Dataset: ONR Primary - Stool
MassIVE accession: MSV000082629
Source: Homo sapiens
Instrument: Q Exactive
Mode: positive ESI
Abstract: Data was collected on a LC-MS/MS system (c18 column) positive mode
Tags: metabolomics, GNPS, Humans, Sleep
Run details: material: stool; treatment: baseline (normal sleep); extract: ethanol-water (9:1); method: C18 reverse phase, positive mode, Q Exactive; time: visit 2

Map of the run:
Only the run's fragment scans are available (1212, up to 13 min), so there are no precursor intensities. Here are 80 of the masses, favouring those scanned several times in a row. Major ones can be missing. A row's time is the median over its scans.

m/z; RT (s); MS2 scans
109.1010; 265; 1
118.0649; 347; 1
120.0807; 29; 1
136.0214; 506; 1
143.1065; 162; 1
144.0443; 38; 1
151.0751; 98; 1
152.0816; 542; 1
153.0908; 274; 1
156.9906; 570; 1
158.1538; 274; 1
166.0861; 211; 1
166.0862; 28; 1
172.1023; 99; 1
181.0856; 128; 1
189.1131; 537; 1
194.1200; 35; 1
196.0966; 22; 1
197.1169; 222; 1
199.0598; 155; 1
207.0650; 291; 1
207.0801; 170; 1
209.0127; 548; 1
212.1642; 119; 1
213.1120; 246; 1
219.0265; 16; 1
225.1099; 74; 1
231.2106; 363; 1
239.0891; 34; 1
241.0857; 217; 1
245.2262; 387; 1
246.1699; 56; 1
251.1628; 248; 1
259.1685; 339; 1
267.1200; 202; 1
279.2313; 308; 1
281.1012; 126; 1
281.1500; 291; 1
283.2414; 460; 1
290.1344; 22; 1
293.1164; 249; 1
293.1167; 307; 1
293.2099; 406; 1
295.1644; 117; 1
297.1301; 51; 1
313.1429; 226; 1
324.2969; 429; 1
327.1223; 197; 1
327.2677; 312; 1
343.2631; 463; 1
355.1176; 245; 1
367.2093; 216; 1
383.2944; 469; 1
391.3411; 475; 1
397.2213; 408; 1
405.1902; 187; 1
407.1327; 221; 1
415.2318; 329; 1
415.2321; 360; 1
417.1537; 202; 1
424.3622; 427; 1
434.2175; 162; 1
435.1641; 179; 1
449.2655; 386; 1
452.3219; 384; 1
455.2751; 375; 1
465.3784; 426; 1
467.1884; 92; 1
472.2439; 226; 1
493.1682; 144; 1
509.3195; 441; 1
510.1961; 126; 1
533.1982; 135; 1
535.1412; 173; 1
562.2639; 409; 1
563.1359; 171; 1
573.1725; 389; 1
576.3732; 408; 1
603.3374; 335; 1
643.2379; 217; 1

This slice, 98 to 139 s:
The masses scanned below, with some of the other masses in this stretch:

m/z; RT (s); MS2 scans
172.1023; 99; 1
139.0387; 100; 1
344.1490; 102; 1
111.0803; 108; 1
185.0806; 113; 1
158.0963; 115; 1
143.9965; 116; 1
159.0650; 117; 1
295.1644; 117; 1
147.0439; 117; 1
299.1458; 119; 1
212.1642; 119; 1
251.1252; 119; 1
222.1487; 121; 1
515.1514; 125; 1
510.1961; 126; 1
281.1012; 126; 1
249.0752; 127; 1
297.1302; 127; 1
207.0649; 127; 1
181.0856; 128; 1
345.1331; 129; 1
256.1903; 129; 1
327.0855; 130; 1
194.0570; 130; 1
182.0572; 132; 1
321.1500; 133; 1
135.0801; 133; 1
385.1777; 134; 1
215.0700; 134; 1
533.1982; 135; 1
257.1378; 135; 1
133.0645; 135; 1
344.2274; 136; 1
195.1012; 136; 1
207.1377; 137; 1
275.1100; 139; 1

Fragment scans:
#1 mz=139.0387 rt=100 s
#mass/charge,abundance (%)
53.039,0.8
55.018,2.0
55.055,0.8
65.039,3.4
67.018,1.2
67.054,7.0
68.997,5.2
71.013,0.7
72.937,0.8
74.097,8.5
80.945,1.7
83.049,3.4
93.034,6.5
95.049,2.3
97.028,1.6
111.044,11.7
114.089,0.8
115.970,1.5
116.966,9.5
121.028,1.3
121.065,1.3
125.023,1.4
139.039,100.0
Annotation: Composition C7H7O3+; not identified further. Confidence 0.98.
Peaks:
53.039 C4H5+ (C3H2O3 lost)
55.018 C3H3O+ (C4H4O2 lost)
55.055 C4H7+ (C3O3 lost)
65.039 C5H5+ (C2H2O3 lost)
67.018 C4H3O+ (C3H4O2 lost)
67.054 C5H7+ (C2O3 lost)
68.997 C3HO2+ (C4H6O lost)
71.013 C3H3O2+ (C4H4O lost)
83.049 C5H7O+ (C2O2 lost)
93.034 C6H5O+ (CH2O2 lost)
95.049 C6H7O+ (CO2 lost)
97.028 C5H5O2+ (C2H2O lost)
111.044 C6H7O2+ (CO lost)
121.028 C7H5O2+ (H2O lost)
125.023 C6H5O3+ (CH2 lost)
139.039 precursor
Possible structures for C7H6O3 [M+H]+ (probability):
3,6-dihydroxycyclohepta-2,4,6-trien-1-one, O=c1cc(O)ccc(O)c1 18%
O=c1ccc(O)ccc1O (in silico) 5%
not listed 77%

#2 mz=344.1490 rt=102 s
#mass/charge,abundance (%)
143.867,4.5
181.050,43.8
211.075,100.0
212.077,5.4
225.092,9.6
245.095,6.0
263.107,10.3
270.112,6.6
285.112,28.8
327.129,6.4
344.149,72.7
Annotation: Ion formula probably C19H22NO5+. Confidence 0.79.
Peaks:
181.050 C9H9O4+
211.075 C14H11O2+
225.092 C15H13O2+
263.107 C18H15O2+
270.112 C16H16NO3+ (C3H6O2 lost)
285.112 C17H17O4+ (C2H5NO lost)
344.149 precursor

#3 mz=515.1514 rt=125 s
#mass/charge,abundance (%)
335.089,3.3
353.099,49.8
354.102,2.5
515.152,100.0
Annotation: C24H28NaO11+; most likely C24H28O11 as [M+Na]+. No structure assigned. This ion alone may not settle the call. Confidence 0.84.
Peaks:
335.089 C18H16NaO5+
353.099 C18H18NaO6+
515.152 precursor

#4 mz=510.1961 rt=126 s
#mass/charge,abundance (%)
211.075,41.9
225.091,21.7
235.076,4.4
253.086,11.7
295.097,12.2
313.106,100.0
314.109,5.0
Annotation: Comes out with scan 3, and together they fit one molecule, C24H28O11, as [M+Na]+ there and [M+NH4]+ here. That would make the ion C24H32NO11+.
Peaks:
211.075 C14H11O2+
225.091 C15H13O2+
235.076 C16H11O2+
253.086 C16H13O3+
313.106 C18H17O5+

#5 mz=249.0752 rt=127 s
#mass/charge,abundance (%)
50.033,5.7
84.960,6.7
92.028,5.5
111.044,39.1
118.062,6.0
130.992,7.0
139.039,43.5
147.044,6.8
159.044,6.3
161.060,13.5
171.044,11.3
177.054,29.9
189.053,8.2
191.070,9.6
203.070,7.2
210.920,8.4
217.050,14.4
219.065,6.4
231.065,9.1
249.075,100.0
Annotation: C13H13O5+; most likely C13H12O5 as [M+H]+. No structure assigned. Confidence 0.83.
Peaks:
111.044 C6H7O2+
139.039 C7H7O3+
147.044 C9H7O2+
159.044 C10H7O2+ (C3H6O3 lost)
161.060 C10H9O2+ (C3H4O3 lost)
171.044 C11H7O2+ (C2H6O3 lost)
177.054 C10H9O3+ (C3H4O2 lost)
191.070 C11H11O3+ (C2H2O2 lost)
203.070 C12H11O3+ (CH2O2 lost)
217.050 C12H9O4+ (CH4O lost)
219.065 C12H11O4+ (CH2O lost)
231.065 C13H11O4+ (H2O lost)
249.075 precursor

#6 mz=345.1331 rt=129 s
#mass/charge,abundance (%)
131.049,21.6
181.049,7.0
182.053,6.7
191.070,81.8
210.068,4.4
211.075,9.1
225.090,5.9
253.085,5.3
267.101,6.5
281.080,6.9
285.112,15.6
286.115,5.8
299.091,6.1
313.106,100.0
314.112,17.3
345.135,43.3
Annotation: Composition C19H21O6+; not identified further. Confidence 0.99.
Peaks:
131.049 C9H7O+
181.049 C9H9O4+
191.070 C11H11O3+
211.075 C14H11O2+
225.090 C15H13O2+
253.085 C16H13O3+ (C3H8O3 lost)
267.101 C17H15O3+ (C2H6O3 lost)
281.080 C17H13O4+
285.112 C17H17O4+ (C2H4O2 lost)
299.091 C17H15O5+ (C2H6O lost)
313.106 C18H17O5+ (CH4O lost)
345.135 precursor

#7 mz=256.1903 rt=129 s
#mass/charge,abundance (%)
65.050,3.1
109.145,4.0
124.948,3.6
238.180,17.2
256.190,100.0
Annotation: Composition C14H26NO3+; not identified further. Confidence 0.91.
Peaks:
238.180 C14H24NO2+ (H2O lost)
256.190 precursor

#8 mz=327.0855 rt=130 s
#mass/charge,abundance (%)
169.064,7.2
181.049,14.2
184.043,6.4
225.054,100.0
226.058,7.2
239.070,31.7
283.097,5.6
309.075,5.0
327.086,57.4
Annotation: Composition C18H15O6+; not identified further. Confidence 0.97.
Peaks:
169.064 C12H9O+
181.049 C9H9O4+
225.054 C14H9O3+
239.070 C15H11O3+ (C3H4O3 lost)
309.075 C18H13O5+ (H2O lost)
327.086 precursor
Possible structures for C18H14O6 [M+H]+ (probability):
COC(=O)CC(C1=C(O)C(=O)c2ccccc2C1=O)c1ccco1 15%
not listed 85%

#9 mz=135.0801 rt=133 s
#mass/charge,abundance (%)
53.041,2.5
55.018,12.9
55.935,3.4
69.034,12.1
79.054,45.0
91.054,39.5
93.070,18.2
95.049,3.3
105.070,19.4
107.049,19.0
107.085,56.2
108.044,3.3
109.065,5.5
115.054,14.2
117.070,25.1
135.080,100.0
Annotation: Composition C9H11O+; not identified further. Possibly formed in the source. Confidence 1.00.
Peaks:
55.018 C3H3O+ (C6H8 lost)
69.034 C4H5O+ (C5H6 lost)
79.054 C6H7+ (C3H4O lost)
91.054 C7H7+ (C2H4O lost)
93.070 C7H9+ (C2H2O lost)
95.049 C6H7O+ (C3H4 lost)
105.070 C8H9+ (CH2O lost)
107.049 C7H7O+ (C2H4 lost)
107.085 C8H11+ (CO lost)
109.065 C7H9O+ (C2H2 lost)
117.070 C9H9+ (H2O lost)
135.080 precursor

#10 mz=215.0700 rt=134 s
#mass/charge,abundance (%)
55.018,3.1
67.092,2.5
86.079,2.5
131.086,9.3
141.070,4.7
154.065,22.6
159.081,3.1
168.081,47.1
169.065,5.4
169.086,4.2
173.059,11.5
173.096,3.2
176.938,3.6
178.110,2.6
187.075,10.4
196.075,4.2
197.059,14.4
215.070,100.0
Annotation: Ion formula probably C13H11O3+.

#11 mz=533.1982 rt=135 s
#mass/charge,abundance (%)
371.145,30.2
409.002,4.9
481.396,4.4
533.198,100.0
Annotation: Ion formula probably C25H34NaO11+.

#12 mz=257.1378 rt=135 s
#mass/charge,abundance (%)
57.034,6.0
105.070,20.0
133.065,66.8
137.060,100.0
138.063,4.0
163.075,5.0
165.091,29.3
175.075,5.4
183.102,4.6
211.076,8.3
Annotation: [M+H]+ of C13H20O5; best candidate, uncertain: 2-[4-(3-Hydroxypropyl)-2-methoxyphenoxy]-1,3-propanediol, COc1cc(CCCO)ccc1OC(CO)CO. Confidence 0.65. Likely class: Phenol ethers.
Peaks:
57.034 C3H5O+
105.070 C8H9+
133.065 C9H9O+
137.060 C8H9O2+
163.075 C10H11O2+
165.091 C10H13O2+ (C3H8O3 lost)
175.075 C11H11O2+
183.102 C10H15O3+ (C3H6O2 lost)
Possible structures for C13H20O5 [M+H]+ (probability):
2-[4-(3-Hydroxypropyl)-2-methoxyphenoxy]-1,3-propanediol, COc1cc(CCCO)ccc1OC(CO)CO 65%
not listed 35%

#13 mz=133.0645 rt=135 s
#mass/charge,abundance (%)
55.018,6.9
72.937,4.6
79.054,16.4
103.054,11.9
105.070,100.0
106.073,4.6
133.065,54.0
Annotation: Composition C9H9O+; not identified further. Confidence 1.00.
Peaks:
55.018 C3H3O+ (C6H6 lost)
79.054 C6H7+ (C3H2O lost)
103.054 C8H7+ (CH2O lost)
105.070 C8H9+ (CO lost)
133.065 precursor

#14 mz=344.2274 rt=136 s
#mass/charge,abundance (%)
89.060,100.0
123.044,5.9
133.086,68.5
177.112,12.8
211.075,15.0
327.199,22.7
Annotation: C14H30O8, seen as [M+NH4]+; assigned to heptaethylene glycol, OCCOCCOCCOCCOCCOCCOCCO. Confidence 0.94.
Peaks:
89.060 C4H9O2+ (*CCOCCO)
123.044 C7H7O2+
133.086 C6H13O3+ (*CCOCCOCCO)
177.112 C8H17O4+ (*CCOCCOCCOCCO)
Possible structures for C14H30O8 [M+NH4]+ (probability):
heptaethylene glycol, OCCOCCOCCOCCOCCOCCOCCO 94%
not listed 6%

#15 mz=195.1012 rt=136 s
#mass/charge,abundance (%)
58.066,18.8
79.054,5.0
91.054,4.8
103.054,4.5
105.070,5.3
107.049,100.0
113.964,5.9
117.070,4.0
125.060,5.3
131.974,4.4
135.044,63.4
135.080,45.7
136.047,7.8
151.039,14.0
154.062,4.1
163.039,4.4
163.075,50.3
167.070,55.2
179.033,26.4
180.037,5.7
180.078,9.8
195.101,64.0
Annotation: Composition C11H15O3+; not identified further. Confidence 1.00.
Peaks:
79.054 C6H7+
91.054 C7H7+
103.054 C8H7+ (C3H8O3 lost)
105.070 C8H9+ (C3H6O3 lost)
107.049 C7H7O+ (C4H8O2 lost)
117.070 C9H9+ (C2H6O3 lost)
125.060 C7H9O2+ (C4H6O lost)
135.044 C8H7O2+ (C3H8O lost)
135.080 C9H11O+ (C2H4O2 lost)
151.039 C8H7O3+ (C3H8 lost)
163.075 C10H11O2+ (CH4O lost)
167.070 C9H11O3+ (C2H4 lost)
195.101 precursor

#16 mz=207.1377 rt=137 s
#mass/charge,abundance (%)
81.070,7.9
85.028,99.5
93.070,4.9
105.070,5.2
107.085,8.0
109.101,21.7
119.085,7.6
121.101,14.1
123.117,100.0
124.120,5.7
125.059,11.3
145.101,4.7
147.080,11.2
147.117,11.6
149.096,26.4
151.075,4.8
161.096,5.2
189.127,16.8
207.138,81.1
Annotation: Composition C13H19O2+; not identified further. Confidence 0.99.
Peaks:
81.070 C6H9+
85.028 C4H5O2+
93.070 C7H9+
105.070 C8H9+
107.085 C8H11+
109.101 C8H13+ (C5H6O2 lost)
119.085 C9H11+ (C4H8O2 lost)
121.101 C9H13+ (C4H6O2 lost)
123.117 C9H15+ (C4H4O2 lost)
125.059 C7H9O2+ (C6H10 lost)
145.101 C11H13+ (C2H6O2 lost)
147.080 C10H11O+ (C3H8O lost)
147.117 C11H15+ (C2H4O2 lost)
149.096 C10H13O+ (C3H6O lost)
151.075 C9H11O2+ (C4H8 lost)
161.096 C11H13O+ (C2H6O lost)
189.127 C13H17O+ (H2O lost)
207.138 precursor

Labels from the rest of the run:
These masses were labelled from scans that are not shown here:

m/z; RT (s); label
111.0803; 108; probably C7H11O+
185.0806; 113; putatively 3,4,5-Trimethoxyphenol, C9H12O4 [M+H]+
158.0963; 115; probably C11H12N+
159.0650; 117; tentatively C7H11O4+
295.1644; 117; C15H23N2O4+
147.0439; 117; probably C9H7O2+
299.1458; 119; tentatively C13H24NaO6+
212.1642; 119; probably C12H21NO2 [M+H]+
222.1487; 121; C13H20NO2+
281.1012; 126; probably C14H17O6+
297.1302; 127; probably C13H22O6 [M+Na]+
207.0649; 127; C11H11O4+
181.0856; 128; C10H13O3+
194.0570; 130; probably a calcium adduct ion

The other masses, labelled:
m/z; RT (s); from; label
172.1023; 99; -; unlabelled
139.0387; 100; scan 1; C7H7O3+
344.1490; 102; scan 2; tentatively C19H22NO5+
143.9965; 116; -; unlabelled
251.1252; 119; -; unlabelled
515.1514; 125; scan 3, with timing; probably [M+Na]+ of the molecule that gives 510.1961 (C24H28O11)
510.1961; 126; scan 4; probably C24H28O11 [M+NH4]+
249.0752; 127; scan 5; probably C13H12O5 [M+H]+
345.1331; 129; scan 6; C19H21O6+
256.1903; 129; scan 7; C14H26NO3+
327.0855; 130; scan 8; C18H15O6+
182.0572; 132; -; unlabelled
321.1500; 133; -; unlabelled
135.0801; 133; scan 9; C9H11O+
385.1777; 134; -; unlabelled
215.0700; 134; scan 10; tentatively C13H11O3+
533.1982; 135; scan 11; tentatively C25H34NaO11+
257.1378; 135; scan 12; tentatively 2-[4-(3-Hydroxypropyl)-2-methoxyphenoxy]-1,3-propanediol, C13H20O5 [M+H]+
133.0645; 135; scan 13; C9H9O+
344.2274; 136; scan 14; heptaethylene glycol, C14H30O8 [M+NH4]+, usually a lab contaminant
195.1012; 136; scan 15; C11H15O3+
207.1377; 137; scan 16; C13H19O2+
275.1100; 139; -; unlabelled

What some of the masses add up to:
- At 126 s, 2 masses probably come from one molecule, C24H28O11: 510.1961 [M+NH4]+ and 515.1514 [M+Na]+.